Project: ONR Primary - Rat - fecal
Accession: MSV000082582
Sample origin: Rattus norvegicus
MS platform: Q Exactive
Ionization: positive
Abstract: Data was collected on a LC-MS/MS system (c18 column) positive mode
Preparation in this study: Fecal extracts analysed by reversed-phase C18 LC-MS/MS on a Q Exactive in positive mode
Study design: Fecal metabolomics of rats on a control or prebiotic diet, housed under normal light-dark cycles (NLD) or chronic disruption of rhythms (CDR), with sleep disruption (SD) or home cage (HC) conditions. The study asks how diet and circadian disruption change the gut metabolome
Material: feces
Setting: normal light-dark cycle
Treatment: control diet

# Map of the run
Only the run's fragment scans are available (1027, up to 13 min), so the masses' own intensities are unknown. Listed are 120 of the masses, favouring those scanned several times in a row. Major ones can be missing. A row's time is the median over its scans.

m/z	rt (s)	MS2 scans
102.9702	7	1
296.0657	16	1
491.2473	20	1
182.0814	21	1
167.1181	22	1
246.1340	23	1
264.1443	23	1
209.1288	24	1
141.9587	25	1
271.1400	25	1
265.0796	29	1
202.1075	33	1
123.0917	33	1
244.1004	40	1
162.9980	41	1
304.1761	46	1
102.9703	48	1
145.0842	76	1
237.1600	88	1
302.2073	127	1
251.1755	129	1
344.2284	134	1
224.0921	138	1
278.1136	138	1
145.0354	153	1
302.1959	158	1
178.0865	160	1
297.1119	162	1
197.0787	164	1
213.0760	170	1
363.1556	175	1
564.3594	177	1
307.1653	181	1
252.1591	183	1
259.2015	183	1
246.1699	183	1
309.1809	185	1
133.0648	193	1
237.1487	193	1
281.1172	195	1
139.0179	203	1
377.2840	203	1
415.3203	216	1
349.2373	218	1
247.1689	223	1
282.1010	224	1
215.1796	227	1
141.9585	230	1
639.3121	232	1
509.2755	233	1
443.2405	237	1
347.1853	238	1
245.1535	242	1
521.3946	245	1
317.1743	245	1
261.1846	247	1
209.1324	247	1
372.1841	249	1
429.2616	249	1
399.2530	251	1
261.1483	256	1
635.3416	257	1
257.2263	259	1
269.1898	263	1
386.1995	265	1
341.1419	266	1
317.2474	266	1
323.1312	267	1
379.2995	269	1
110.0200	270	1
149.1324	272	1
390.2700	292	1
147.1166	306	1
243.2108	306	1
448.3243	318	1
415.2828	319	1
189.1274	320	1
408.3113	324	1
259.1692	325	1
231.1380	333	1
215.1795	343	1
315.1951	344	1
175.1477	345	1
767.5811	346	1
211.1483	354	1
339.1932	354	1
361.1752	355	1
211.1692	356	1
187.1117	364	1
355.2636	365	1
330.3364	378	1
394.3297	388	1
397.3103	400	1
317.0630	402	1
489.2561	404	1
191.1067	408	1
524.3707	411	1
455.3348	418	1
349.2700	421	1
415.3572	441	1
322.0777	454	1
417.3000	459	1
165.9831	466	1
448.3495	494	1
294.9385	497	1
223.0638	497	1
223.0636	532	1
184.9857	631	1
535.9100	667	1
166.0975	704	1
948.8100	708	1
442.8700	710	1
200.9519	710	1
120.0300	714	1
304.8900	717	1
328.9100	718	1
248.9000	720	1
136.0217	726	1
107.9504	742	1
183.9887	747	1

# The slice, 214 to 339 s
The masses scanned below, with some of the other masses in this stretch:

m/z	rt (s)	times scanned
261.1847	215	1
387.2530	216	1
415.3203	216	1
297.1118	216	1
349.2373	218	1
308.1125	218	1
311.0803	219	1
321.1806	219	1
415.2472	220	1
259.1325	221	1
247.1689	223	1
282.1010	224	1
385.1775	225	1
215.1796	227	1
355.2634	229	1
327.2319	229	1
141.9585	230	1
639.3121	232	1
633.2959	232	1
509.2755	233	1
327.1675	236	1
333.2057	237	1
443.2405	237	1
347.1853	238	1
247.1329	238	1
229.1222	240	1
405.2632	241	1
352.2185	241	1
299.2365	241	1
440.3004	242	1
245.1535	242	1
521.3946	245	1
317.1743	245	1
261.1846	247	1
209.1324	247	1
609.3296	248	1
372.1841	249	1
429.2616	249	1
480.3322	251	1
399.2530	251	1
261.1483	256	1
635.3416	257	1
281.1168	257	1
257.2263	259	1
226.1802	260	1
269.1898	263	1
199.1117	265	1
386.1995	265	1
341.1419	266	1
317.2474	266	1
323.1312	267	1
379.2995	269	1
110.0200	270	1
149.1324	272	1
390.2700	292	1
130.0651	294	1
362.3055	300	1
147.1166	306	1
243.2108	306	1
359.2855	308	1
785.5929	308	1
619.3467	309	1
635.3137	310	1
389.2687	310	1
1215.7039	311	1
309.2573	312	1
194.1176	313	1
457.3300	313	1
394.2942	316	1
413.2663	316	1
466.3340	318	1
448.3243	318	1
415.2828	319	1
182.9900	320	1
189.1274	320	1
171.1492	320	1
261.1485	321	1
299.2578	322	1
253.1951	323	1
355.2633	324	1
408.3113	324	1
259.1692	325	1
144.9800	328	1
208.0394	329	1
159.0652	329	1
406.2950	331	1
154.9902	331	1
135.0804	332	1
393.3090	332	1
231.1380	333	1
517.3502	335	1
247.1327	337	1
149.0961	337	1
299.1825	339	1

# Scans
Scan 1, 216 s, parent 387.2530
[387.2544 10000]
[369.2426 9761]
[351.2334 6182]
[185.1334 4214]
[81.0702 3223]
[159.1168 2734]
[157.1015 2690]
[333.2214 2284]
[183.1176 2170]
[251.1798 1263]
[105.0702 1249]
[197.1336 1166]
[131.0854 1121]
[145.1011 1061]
The ion is C24H35O4+. Confidence 1.00.
Fragment ions: m/z 81.0702 C6H9+; m/z 105.0702 C8H9+; m/z 131.0854 C10H11+; m/z 145.1011 C11H13+; m/z 157.1015 C12H13+; m/z 159.1168 C12H15+; m/z 183.1176 C14H15+; m/z 185.1334 C14H17+; m/z 197.1336 C15H17+; m/z 251.1798 C19H23+; m/z 333.2214 C24H29O+ (3 H2O lost); m/z 351.2334 C24H31O2+ (2 H2O lost); m/z 369.2426 C24H33O3+ (H2O lost); m/z 387.2544 precursor

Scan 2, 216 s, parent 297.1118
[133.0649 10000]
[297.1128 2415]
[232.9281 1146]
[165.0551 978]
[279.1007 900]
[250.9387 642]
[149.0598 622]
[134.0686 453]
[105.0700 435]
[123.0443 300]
Level 3: related to the [M+H-H2O]+ ion of Enterolactone, O=C1OCC(Cc2cccc(O)c2)C1Cc1cccc(O)c1, with +O (+15.9949 Da). 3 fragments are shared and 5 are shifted. That gives C18H17O4+. Reads as an extra oxygen (hydroxylated or oxidized form). The scaffold is a hypothesis.
Fragment ions: m/z 105.0700 C8H9+; m/z 123.0443 C7H7O2+; m/z 133.0649 C9H9O+; m/z 149.0598 C9H9O2+; m/z 165.0551 C9H9O3+; m/z 297.1128 precursor

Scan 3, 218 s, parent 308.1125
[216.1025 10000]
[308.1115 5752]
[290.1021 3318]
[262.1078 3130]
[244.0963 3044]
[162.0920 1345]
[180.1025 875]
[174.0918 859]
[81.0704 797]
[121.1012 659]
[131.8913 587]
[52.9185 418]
C15H18NO6+; most likely C15H17NO6 as [M+H]+. No structure assigned. Confidence 0.85.
Fragment ions: m/z 81.0704 C6H9+; m/z 121.1012 C9H13+; m/z 162.0920 C10H12NO+; m/z 174.0918 C11H12NO+; m/z 180.1025 C10H14NO2+; m/z 216.1025 C13H14NO2+ (C2H4O4 lost); m/z 244.0963 C14H14NO3+ (CH2O2 + H2O lost); m/z 262.1078 C14H16NO4+ (CH2O2 lost); m/z 290.1021 C15H16NO5+ (H2O lost); m/z 308.1115 precursor

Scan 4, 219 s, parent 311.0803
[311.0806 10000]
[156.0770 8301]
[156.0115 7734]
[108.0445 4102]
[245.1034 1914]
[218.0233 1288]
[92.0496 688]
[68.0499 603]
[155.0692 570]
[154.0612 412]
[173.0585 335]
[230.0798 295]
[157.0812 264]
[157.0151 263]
Level 2: Sulfadimethoxine | C12H14N4O4S | [M+H]+ | COc1cc(NS(=O)(=O)c2ccc(N)cc2)nc(OC)n1 The isomer Sulfadoxine (COc1ncnc(NS(=O)(=O)c2ccc(N)cc2)c1OC) fits about as well.
Fragment ions: m/z 92.0496 C6H6N+; m/z 108.0445 C6H6NO+; m/z 154.0612 C6H8N3O2+; m/z 156.0115 C6H6NO2S+; m/z 156.0770 C6H10N3O2+; m/z 218.0233 C6H8N3O4S+ (C6H7N lost); m/z 245.1034 C12H13N4O2+ (H2O2S lost); m/z 311.0806 precursor

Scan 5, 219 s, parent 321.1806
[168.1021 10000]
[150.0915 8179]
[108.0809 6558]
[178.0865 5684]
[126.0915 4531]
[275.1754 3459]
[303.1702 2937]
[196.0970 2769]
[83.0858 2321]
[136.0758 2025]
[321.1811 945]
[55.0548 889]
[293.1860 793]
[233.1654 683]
C17H25N2O4+; most likely C17H24N2O4 as [M+H]+. No structure assigned. Confidence 0.92.
Fragment ions: m/z 55.0548 C4H7+; m/z 83.0858 C6H11+; m/z 108.0809 C7H10N+; m/z 126.0915 C7H12NO+; m/z 136.0758 C8H10NO+; m/z 150.0915 C9H12NO+; m/z 168.1021 C9H14NO2+; m/z 178.0865 C10H12NO2+; m/z 196.0970 C10H14NO3+; m/z 233.1654 C14H21N2O+ (C3H4O3 lost); m/z 275.1754 C16H23N2O2+ (CH2O2 lost); m/z 293.1860 C16H25N2O3+ (CO lost); m/z 303.1702 C17H23N2O3+ (H2O lost); m/z 321.1811 precursor

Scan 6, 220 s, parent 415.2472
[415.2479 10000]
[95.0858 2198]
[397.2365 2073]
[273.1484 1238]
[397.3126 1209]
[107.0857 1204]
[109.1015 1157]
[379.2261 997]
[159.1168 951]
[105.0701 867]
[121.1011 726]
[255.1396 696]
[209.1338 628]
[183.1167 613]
Best ion formula, uncertain: C25H35O5+. Confidence 0.75.
Fragment ions: m/z 95.0858 C7H11+; m/z 105.0701 C8H9+; m/z 107.0857 C8H11+; m/z 109.1015 C8H13+; m/z 121.1011 C9H13+; m/z 159.1168 C12H15+; m/z 183.1167 C14H15+; m/z 209.1338 C16H17+; m/z 273.1484 C17H21O3+; m/z 379.2261 C25H31O3+ (2 H2O lost); m/z 397.2365 C25H33O4+ (H2O lost); m/z 415.2479 precursor

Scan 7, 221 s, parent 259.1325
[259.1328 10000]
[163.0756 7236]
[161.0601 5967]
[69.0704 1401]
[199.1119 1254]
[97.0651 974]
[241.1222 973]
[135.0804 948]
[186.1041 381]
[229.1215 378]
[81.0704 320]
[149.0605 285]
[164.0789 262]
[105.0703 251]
The ion is C16H19O3+. Confidence 1.00.
Fragment ions: m/z 69.0704 C5H9+; m/z 81.0704 C6H9+; m/z 97.0651 C6H9O+; m/z 135.0804 C9H11O+; m/z 161.0601 C10H9O2+ (C6H10O lost); m/z 163.0756 C10H11O2+ (C6H8O lost); m/z 199.1119 C14H15O+ (C2H4O2 lost); m/z 241.1222 C16H17O2+ (H2O lost); m/z 259.1328 precursor

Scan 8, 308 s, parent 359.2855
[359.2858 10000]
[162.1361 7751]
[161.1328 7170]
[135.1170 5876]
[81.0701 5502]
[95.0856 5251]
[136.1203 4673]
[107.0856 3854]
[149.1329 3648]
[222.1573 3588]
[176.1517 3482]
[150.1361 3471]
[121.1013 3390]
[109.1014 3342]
By mass alone: 149.1329 C11H17+, 135.1170 C10H15+, 121.1013 C9H13+, 109.1014 C8H13+, 107.0856 C8H11+, 95.0856 C7H11+, 81.0701 C6H9+.

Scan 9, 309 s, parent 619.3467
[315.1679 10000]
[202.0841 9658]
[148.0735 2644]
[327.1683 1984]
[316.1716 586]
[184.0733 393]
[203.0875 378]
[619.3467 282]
Likely Stercobilinogen, CCC1C(=O)NC(Cc2[nH]c(Cc3[nH]c(CC4NC(=O)C(C)C4CC)c(C)c3CCC(=O)O)c(CCC(=O)O)c2C)C1C (C33H48N4O6, [M+Na]+). Confidence 0.77.
Fragment ions: m/z 148.0735 C7H11NNaO+; m/z 202.0841 C10H13NNaO2+; m/z 619.3467 precursor
Chance of each structure for C33H48N4O6 [M+Na]+: Stercobilinogen, CCC1C(=O)NC(Cc2[nH]c(Cc3[nH]c(CC4NC(=O)C(C)C4CC)c(C)c3CCC(=O)O)c(CCC(=O)O)c2C)C1C (77%); none of these (23%)

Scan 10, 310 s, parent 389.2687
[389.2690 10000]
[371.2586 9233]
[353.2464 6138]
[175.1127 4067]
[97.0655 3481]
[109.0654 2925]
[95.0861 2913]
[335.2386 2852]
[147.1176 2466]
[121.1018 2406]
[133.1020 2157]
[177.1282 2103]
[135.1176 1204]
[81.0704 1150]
[M+H]+ of C24H36O4; best candidate, uncertain: 7alpha-hydroxy-3-oxochol-4-en-24-oate, CC(CCC(=O)O)C1CCC2C3C(O)CC4=CC(=O)CCC4(C)C3CCC12C. Confidence 0.54. Likely class: Steroids and steroid derivatives.
Fragment ions: m/z 81.0704 C6H9+; m/z 95.0861 C7H11+; m/z 97.0655 C6H9O+; m/z 109.0654 C7H9O+; m/z 121.1018 C9H13+; m/z 133.1020 C10H13+; m/z 135.1176 C10H15+; m/z 147.1176 C11H15+; m/z 175.1127 C12H15O+; m/z 177.1282 C12H17O+; m/z 335.2386 C24H31O+ (3 H2O lost); m/z 371.2586 C24H35O3+ (H2O lost); m/z 389.2690 precursor
Chance of each structure for C24H36O4 [M+H]+: 7alpha-hydroxy-3-oxochol-4-en-24-oate, CC(CCC(=O)O)C1CCC2C3C(O)CC4=CC(=O)CCC4(C)C3CCC12C (54%); 6beta-Hydroxy-3-oxochol-4-en-24-oic Acid, CC(CCC(=O)O)C1CCC2C3CC(O)C4=CC(=O)CCC4(C)C3CCC12C (10%); CC(CCC(=O)O)C1CCC2C3CCC4=CC(=O)CCC4(C)C3(O)CCC12C (5%); none of these (31%)

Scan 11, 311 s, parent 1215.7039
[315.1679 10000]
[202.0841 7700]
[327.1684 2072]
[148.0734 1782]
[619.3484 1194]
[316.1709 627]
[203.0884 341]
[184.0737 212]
Appears at about the same time as scan 9, and together they fit one molecule, C33H48N4O6, as [M+Na]+ there and [2M+Na]+ here. So this ion is probably C66H96N8NaO12+.
Fragment ions: m/z 148.0734 C7H11NNaO+

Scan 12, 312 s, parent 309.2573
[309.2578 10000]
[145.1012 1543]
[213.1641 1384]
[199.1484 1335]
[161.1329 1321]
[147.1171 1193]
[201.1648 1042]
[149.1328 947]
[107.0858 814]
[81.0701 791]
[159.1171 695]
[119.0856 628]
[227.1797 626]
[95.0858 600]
Best ion formula, uncertain: C23H33+. A better scan would help confirm this. Confidence 0.89.
Fragment ions: m/z 81.0701 C6H9+; m/z 95.0858 C7H11+; m/z 107.0858 C8H11+; m/z 119.0856 C9H11+; m/z 145.1012 C11H13+; m/z 147.1171 C11H15+; m/z 149.1328 C11H17+; m/z 159.1171 C12H15+; m/z 161.1329 C12H17+; m/z 199.1484 C15H19+; m/z 201.1648 C15H21+; m/z 213.1641 C16H21+ (C7H12 lost); m/z 227.1797 C17H23+ (C6H10 lost); m/z 309.2578 precursor

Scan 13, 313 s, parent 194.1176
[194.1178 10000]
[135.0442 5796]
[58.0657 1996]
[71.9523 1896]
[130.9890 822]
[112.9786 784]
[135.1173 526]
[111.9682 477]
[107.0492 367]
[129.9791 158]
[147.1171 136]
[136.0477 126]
C11H16NO2+; most likely C11H16NO2 as [M]+. No structure assigned. Confidence 0.81.
Fragment ions: m/z 58.0657 C3H8N+; m/z 107.0492 C7H7O+ (C4H9NO lost); m/z 135.0442 C8H7O2+ (C3H9N lost); m/z 135.1173 C10H15+ (CHNO2 lost); m/z 194.1178 precursor
Chance of each structure for C11H16NO2 [M]+: (4-carboxyphenyl)methyl-trimethylazanium, C[N+](C)(C)Cc1ccc(C(=O)O)cc1 (48%); (3-carboxyphenyl)methyl-trimethylazanium, C[N+](C)(C)Cc1cccc(C(=O)O)c1 (3%); none of these (49%)

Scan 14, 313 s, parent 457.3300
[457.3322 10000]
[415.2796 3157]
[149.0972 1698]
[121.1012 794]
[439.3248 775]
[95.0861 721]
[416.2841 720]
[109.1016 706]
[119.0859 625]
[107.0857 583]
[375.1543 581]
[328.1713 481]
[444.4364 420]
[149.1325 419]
Best ion formula, uncertain: C29H45O4+. A better scan would help confirm this.

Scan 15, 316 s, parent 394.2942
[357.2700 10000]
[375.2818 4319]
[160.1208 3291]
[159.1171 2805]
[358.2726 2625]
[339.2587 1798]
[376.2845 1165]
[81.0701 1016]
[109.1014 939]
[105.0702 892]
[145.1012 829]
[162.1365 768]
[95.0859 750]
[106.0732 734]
By mass alone: 159.1171 C12H15+, 145.1012 C11H13+, 109.1014 C8H13+, 105.0702 C8H9+, 95.0859 C7H11+, 81.0701 C6H9+.

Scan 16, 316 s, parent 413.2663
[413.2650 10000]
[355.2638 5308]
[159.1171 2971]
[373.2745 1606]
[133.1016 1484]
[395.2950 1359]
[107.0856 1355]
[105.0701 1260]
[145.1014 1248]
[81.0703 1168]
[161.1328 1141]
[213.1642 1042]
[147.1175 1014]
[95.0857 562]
C24H38NaO4+; most likely C24H38O4 as [M+Na]+. No structure assigned. Confidence 0.96.
Fragment ions: m/z 81.0703 C6H9+; m/z 95.0857 C7H11+; m/z 105.0701 C8H9+; m/z 107.0856 C8H11+; m/z 133.1016 C10H13+; m/z 145.1014 C11H13+; m/z 147.1175 C11H15+; m/z 159.1171 C12H15+; m/z 161.1328 C12H17+; m/z 213.1642 C16H21+; m/z 355.2638 C24H35O2+; m/z 373.2745 C24H37O3+ (HNaO lost); m/z 413.2650 precursor
Chance of each structure for C24H38O4 [M+Na]+: Apocholic acid, CC(CCC(=O)O)C1CCC2=C3CCC4CC(O)CCC4(C)C3CC(O)C21C (21%); 3a,7k-chenodeoxy-cholic-acid, CC(CCC(=O)O)C1CCC2C3C(=O)CC4CC(O)CCC4(C)C3CCC12C (19%); 6beta-Hydroxy-3-oxo-5beta-cholan-24-oic Acid, CC(CCC(=O)O)C1CCC2C3CC(O)C4CC(=O)CCC4(C)C3CCC12C (6%); 3beta-Hydroxy-11-oxo-5beta-cholan-24-oic Acid, CC(CCC(=O)O)C1CCC2C3CCC4CC(O)CCC4(C)C3C(=O)CC12C (6%); none of these (48%)

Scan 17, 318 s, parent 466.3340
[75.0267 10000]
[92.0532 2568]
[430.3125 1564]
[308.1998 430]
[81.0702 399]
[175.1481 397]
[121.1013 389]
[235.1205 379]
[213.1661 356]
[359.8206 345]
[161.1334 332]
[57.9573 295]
[M+H]+ of C27H47NO3S; a weak lead is CSCCNC(=O)CCC(C)C1CCC2C3C(O)CC4CC(O)CCC4(C)C3CCC12C or something close to it. Confidence 0.51.
Fragment ions: m/z 75.0267 C3H7S+; m/z 92.0532 C3H10NS+
Chance of each structure for C27H47NO3S [M+H]+: CSCCNC(=O)CCC(C)C1CCC2C3C(O)CC4CC(O)CCC4(C)C3CCC12C (20%); CSCCNC(=O)CCC(C)C1CCC2C3CCC4CC(O)CCC4(C)C3CC(O)C12C (8%); CSCCNC(=O)CCC(C)C1CCC2C3CC(O)C4CC(O)CCC4(C)C3CCC12C (in silico) (5%); none of these (67%)

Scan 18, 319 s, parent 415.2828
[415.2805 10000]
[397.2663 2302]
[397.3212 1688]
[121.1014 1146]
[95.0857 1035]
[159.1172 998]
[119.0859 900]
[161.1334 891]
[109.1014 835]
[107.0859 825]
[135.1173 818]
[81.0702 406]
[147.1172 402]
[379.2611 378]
The ion is C24H40NaO4+. Confidence 1.00.
Fragment ions: m/z 81.0702 C6H9+; m/z 95.0857 C7H11+; m/z 107.0859 C8H11+; m/z 109.1014 C8H13+; m/z 119.0859 C9H11+; m/z 121.1014 C9H13+; m/z 135.1173 C10H15+; m/z 147.1172 C11H15+; m/z 159.1172 C12H15+; m/z 161.1334 C12H17+; m/z 415.2805 precursor

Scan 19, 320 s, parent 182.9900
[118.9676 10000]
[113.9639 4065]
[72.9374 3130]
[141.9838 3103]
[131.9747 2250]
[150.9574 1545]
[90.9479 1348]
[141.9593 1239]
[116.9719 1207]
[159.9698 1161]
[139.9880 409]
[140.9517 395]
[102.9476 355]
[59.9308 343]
Likely inorganic or metal-containing ion. Confidence 0.80.

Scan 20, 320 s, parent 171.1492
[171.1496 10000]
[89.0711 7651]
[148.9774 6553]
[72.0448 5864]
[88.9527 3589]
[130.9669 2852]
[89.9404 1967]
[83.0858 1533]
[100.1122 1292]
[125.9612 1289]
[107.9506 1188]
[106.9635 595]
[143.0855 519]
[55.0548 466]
C9H19N2O+; most likely C9H18N2O as [M+H]+. No structure assigned.

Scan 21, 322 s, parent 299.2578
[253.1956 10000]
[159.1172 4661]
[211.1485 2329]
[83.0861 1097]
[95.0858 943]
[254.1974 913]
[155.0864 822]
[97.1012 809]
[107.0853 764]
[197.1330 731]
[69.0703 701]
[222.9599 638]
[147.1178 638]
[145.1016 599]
Best ion formula, uncertain: C18H35O3+. Some main peaks are unassigned, so the spectrum may be mixed.

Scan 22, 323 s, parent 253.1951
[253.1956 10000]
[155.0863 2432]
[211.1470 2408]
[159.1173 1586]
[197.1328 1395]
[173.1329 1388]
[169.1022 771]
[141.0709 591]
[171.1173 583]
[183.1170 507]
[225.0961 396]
The ion is C19H25+. Confidence 1.00.
Fragment ions: m/z 141.0709 C11H9+; m/z 155.0863 C12H11+ (C7H14 lost); m/z 159.1173 C12H15+ (C7H10 lost); m/z 169.1022 C13H13+ (C6H12 lost); m/z 171.1173 C13H15+ (C6H10 lost); m/z 173.1329 C13H17+ (C6H8 lost); m/z 183.1170 C14H15+ (C5H10 lost); m/z 197.1328 C15H17+ (C4H8 lost); m/z 253.1956 precursor

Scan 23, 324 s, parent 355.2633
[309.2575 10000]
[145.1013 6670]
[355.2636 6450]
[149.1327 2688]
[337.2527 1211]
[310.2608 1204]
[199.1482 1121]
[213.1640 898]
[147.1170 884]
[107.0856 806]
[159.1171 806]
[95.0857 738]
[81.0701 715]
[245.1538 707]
The ion is C24H35O2+. Confidence 1.00. Likely class: Steroids and steroid derivatives.
Fragment ions: m/z 81.0701 C6H9+; m/z 95.0857 C7H11+; m/z 107.0856 C8H11+; m/z 145.1013 C11H13+; m/z 147.1170 C11H15+; m/z 149.1327 C11H17+; m/z 159.1171 C12H15+; m/z 199.1482 C15H19+; m/z 213.1640 C16H21+; m/z 245.1538 C16H21O2+; m/z 309.2575 C23H33+ (CH2O2 lost); m/z 337.2527 C24H33O+ (H2O lost); m/z 355.2636 precursor

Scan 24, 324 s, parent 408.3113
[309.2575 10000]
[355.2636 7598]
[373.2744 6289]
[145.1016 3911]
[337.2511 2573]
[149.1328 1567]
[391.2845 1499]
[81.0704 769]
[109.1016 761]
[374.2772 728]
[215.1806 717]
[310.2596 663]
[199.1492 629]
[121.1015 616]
Tentative: 12-Ketolithocholic acid (C24H38O4, [M+NH4]+), C1CC(O)CC2CCC3C(CC(=O)C4(C)C(C(C)CCC(=O)O)CCC34)C12C, or a close isomer.
Fragment ions: m/z 109.1016 C8H13+; m/z 309.2575 C23H33+; m/z 355.2636 C24H35O2+ (2 H2O + NH3 lost); m/z 373.2744 C24H37O3+ (H2O + NH3 lost); m/z 391.2845 C24H39O4+ (NH3 lost)

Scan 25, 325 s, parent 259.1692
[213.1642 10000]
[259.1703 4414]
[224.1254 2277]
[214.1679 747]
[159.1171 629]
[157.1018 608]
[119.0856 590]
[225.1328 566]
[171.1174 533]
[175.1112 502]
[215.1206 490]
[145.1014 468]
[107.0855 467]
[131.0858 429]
The ion is C17H23O2+. Confidence 1.00.
Fragment ions: m/z 107.0855 C8H11+; m/z 119.0856 C9H11+; m/z 131.0858 C10H11+; m/z 145.1014 C11H13+; m/z 157.1018 C12H13+; m/z 159.1171 C12H15+; m/z 171.1174 C13H15+ (C4H8O2 lost); m/z 175.1112 C12H15O+ (C5H8O lost); m/z 213.1642 C16H21+ (CH2O2 lost); m/z 259.1703 precursor

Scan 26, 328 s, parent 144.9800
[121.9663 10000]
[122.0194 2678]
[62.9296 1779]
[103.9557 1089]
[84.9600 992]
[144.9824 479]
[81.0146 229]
Likely inorganic or metal-containing ion. Confidence 0.80.

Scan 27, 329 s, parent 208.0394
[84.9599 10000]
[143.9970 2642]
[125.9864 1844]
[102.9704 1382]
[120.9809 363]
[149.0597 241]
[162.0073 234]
Likely calcium adduct ion: CaC7H10N3O2+. Confidence 0.80.

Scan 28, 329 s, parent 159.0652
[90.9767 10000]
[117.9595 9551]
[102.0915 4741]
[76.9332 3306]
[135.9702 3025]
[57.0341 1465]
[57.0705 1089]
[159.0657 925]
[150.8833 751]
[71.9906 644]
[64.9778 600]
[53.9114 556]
Likely inorganic or metal-containing ion. Confidence 0.80.

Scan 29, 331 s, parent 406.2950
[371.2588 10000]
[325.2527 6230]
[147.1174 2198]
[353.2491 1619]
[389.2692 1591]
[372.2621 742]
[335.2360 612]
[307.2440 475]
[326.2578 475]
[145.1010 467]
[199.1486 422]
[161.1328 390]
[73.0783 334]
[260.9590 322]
The ion is C24H40NO4+. Confidence 1.00.
Fragment ions: m/z 145.1010 C11H13+; m/z 147.1174 C11H15+; m/z 199.1486 C15H19+; m/z 325.2527 C23H33O+; m/z 335.2360 C24H31O+; m/z 353.2491 C24H33O2+ (2 H2O + NH3 lost); m/z 371.2588 C24H35O3+ (H2O + NH3 lost); m/z 389.2692 C24H37O4+ (NH3 lost)

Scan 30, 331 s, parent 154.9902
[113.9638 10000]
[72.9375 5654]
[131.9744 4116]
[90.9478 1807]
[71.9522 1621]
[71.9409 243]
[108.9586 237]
Likely inorganic or metal-containing ion. Confidence 0.80.

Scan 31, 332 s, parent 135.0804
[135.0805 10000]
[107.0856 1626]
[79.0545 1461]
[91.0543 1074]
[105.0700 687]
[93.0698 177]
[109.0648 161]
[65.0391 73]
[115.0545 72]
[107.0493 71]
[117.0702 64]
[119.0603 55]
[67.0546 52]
The ion is C9H11O+. Confidence 1.00.
Fragment ions: m/z 65.0391 C5H5+ (C4H6O lost); m/z 79.0545 C6H7+ (C3H4O lost); m/z 91.0543 C7H7+ (C2H4O lost); m/z 93.0698 C7H9+ (C2H2O lost); m/z 105.0700 C8H9+ (CH2O lost); m/z 107.0493 C7H7O+ (C2H4 lost); m/z 107.0856 C8H11+ (CO lost); m/z 109.0648 C7H9O+ (C2H2 lost); m/z 135.0805 precursor

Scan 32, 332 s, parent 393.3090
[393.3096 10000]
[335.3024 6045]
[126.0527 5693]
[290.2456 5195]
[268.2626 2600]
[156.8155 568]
Likely Myristamidopropyl betaine, CCCCCCCCCCCCCC(=O)NCCC[N+](C)(C)CC(=O)[O-] or a close isomer (C21H42N2O3, [M+Na]+). Confidence 0.74. Likely class: Carboxylic acids and derivatives.
Fragment ions: m/z 126.0527 C4H9NNaO2+; m/z 290.2456 C17H33NNaO+; m/z 335.3024 C19H40N2NaO+ (C2H2O2 lost); m/z 393.3096 precursor

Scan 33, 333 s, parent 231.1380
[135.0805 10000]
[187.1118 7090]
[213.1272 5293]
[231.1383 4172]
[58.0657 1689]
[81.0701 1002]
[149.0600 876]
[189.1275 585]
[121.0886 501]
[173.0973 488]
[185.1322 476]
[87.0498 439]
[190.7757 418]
The ion is C15H19O2+. Confidence 1.00.
Fragment ions: m/z 81.0701 C6H9+; m/z 135.0805 C9H11O+ (C6H8O lost); m/z 149.0600 C9H9O2+ (C6H10 lost); m/z 173.0973 C12H13O+ (C3H6O lost); m/z 185.1322 C14H17+ (CH2O2 lost); m/z 187.1118 C13H15O+ (C2H4O lost); m/z 189.1275 C13H17O+ (C2H2O lost); m/z 213.1272 C15H17O+ (H2O lost); m/z 231.1383 precursor

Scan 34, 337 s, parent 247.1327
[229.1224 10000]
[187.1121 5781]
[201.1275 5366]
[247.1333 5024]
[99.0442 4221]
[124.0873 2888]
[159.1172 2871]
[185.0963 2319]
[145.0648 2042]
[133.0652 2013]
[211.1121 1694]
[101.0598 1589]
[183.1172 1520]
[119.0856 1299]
The ion is C15H19O3+. Confidence 1.00.
Fragment ions: m/z 99.0442 C5H7O2+; m/z 101.0598 C5H9O2+; m/z 119.0856 C9H11+; m/z 133.0652 C9H9O+; m/z 145.0648 C10H9O+; m/z 159.1172 C12H15+ (C3H4O3 lost); m/z 183.1172 C14H15+ (CH2O2 + H2O lost); m/z 185.0963 C13H13O+ (C2H6O2 lost); m/z 187.1121 C13H15O+ (C2H4O2 lost); m/z 201.1275 C14H17O+ (CH2O2 lost); m/z 211.1121 C15H15O+ (2 H2O lost); m/z 229.1224 C15H17O2+ (H2O lost); m/z 247.1333 precursor

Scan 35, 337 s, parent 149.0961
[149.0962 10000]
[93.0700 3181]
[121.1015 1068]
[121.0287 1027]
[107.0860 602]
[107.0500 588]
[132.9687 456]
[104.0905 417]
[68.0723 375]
The ion is C10H13O+. Confidence 0.99.
Fragment ions: m/z 93.0700 C7H9+ (C3H4O lost); m/z 107.0500 C7H7O+ (C3H6 lost); m/z 107.0860 C8H11+ (C2H2O lost); m/z 121.1015 C9H13+ (CO lost); m/z 149.0962 precursor
Chance of each structure for C10H12O [M+H]+: deca-1,4,7,9-tetraen-3-one, C=CC=CCC=CC(=O)C=C (9%); 5-methylnona-1,4,6,8-tetraen-3-one, C=CC=CC(C)=CC(=O)C=C (4%); none of these (87%)

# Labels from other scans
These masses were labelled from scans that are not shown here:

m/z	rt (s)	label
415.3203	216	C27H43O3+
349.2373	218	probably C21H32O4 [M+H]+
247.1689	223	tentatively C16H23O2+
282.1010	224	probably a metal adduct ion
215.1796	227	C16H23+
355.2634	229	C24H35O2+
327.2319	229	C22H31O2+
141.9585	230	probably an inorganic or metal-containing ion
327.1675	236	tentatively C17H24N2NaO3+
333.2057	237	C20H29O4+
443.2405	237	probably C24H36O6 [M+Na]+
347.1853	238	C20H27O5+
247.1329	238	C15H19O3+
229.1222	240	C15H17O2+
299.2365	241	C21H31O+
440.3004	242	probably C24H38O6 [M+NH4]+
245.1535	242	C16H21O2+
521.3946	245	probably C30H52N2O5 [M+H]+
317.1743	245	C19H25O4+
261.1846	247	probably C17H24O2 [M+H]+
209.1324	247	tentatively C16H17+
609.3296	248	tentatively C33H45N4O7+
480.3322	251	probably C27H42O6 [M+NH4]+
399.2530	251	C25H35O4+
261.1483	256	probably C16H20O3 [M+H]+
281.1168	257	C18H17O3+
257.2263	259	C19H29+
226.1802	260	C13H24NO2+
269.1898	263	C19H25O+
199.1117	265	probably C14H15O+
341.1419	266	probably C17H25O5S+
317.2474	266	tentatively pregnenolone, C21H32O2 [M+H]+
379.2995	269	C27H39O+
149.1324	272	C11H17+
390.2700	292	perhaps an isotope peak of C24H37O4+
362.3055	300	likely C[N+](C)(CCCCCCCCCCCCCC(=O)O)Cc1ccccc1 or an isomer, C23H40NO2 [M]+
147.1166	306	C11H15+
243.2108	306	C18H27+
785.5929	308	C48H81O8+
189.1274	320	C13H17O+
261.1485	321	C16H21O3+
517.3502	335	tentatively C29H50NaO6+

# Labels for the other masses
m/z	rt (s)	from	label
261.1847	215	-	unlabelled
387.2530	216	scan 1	C24H35O4+
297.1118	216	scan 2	C18H17O4+
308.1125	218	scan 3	probably C15H17NO6 [M+H]+
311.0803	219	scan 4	putatively Sulfadimethoxine or an isomer, C12H14N4O4S [M+H]+, often an added standard
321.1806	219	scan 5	probably C17H24N2O4 [M+H]+
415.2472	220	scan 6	tentatively C25H35O5+
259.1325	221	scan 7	C16H19O3+
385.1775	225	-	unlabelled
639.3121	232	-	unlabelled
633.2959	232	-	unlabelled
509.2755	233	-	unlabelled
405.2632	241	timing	probably [M+H-H2O]+ of the molecule that gives 440.3004 (C24H38O6)
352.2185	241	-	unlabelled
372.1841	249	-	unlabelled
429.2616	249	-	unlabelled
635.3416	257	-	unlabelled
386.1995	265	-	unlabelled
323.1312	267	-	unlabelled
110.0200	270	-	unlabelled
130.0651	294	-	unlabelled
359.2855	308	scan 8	unlabelled
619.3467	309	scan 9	likely Stercobilinogen, C33H48N4O6 [M+Na]+
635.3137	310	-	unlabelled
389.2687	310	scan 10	tentatively 7alpha-hydroxy-3-oxochol-4-en-24-oate, C24H36O4 [M+H]+
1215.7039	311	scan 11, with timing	probably [2M+Na]+ of the molecule that gives 619.3467 (likely Stercobilinogen)
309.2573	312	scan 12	tentatively C23H33+
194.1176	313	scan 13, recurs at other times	probably C11H16NO2 [M]+ (perhaps background, or a peak's tail)
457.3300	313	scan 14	tentatively C29H45O4+
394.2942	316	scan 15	unlabelled
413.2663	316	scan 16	probably C24H38O4 [M+Na]+
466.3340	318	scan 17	tentatively CSCCNC(=O)CCC(C)C1CCC2C3C(O)CC4CC(O)CCC4(C)C3CCC12C or an isomer, C27H47NO3S [M+H]+
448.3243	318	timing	probably [M+H-H2O]+ of the molecule that gives 466.3340 (C27H47NO3S)
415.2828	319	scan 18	C24H40NaO4+
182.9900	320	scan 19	probably an inorganic or metal-containing ion
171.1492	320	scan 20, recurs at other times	probably C9H18N2O [M+H]+ (perhaps background, or a peak's tail)
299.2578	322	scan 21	tentatively C18H35O3+ (the spectrum may be mixed)
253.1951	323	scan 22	C19H25+
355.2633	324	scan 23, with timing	probably [M+H-2H2O]+ of the molecule that gives 408.3113 (tentatively 12-Ketolithocholic acid or an isomer)
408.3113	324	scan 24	tentatively 12-Ketolithocholic acid or an isomer, C24H38O4 [M+NH4]+
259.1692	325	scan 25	C17H23O2+
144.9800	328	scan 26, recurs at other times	probably an inorganic or metal-containing ion (perhaps background, or a peak's tail)
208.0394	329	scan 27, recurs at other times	probably a calcium adduct ion (perhaps background, or a peak's tail)
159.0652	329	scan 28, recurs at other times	probably an inorganic or metal-containing ion (perhaps background, or a peak's tail)
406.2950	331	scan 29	C24H40NO4+
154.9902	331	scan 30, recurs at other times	probably an inorganic or metal-containing ion (perhaps background, or a peak's tail)
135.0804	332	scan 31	C9H11O+
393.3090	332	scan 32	likely Myristamidopropyl betaine or an isomer, C21H42N2O3 [M+Na]+, usually a lab contaminant
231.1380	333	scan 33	C15H19O2+
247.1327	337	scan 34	C15H19O3+
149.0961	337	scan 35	C10H13O+
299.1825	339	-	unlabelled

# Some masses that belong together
- At 242 s, 2 masses probably come from one molecule, C24H38O6: 440.3004 [M+NH4]+ and 405.2632 [M+H-H2O]+.
- At 309 s, 2 masses probably come from one molecule, likely Stercobilinogen (C33H48N4O6): 619.3467 [M+Na]+ and 1215.7039 [2M+Na]+.
- At 318 s, 2 masses probably come from one molecule, tentatively CSCCNC(=O)CCC(C)C1CCC2C3C(O)CC4CC(O)CCC4(C)C3CCC12C or an isomer (C27H47NO3S): 466.3340 [M+H]+ and 448.3243 [M+H-H2O]+.
- At 324 s, 2 masses probably come from one molecule, tentatively 12-Ketolithocholic acid or an isomer (C24H38O4): 408.3113 [M+NH4]+ and 355.2633 [M+H-2H2O]+.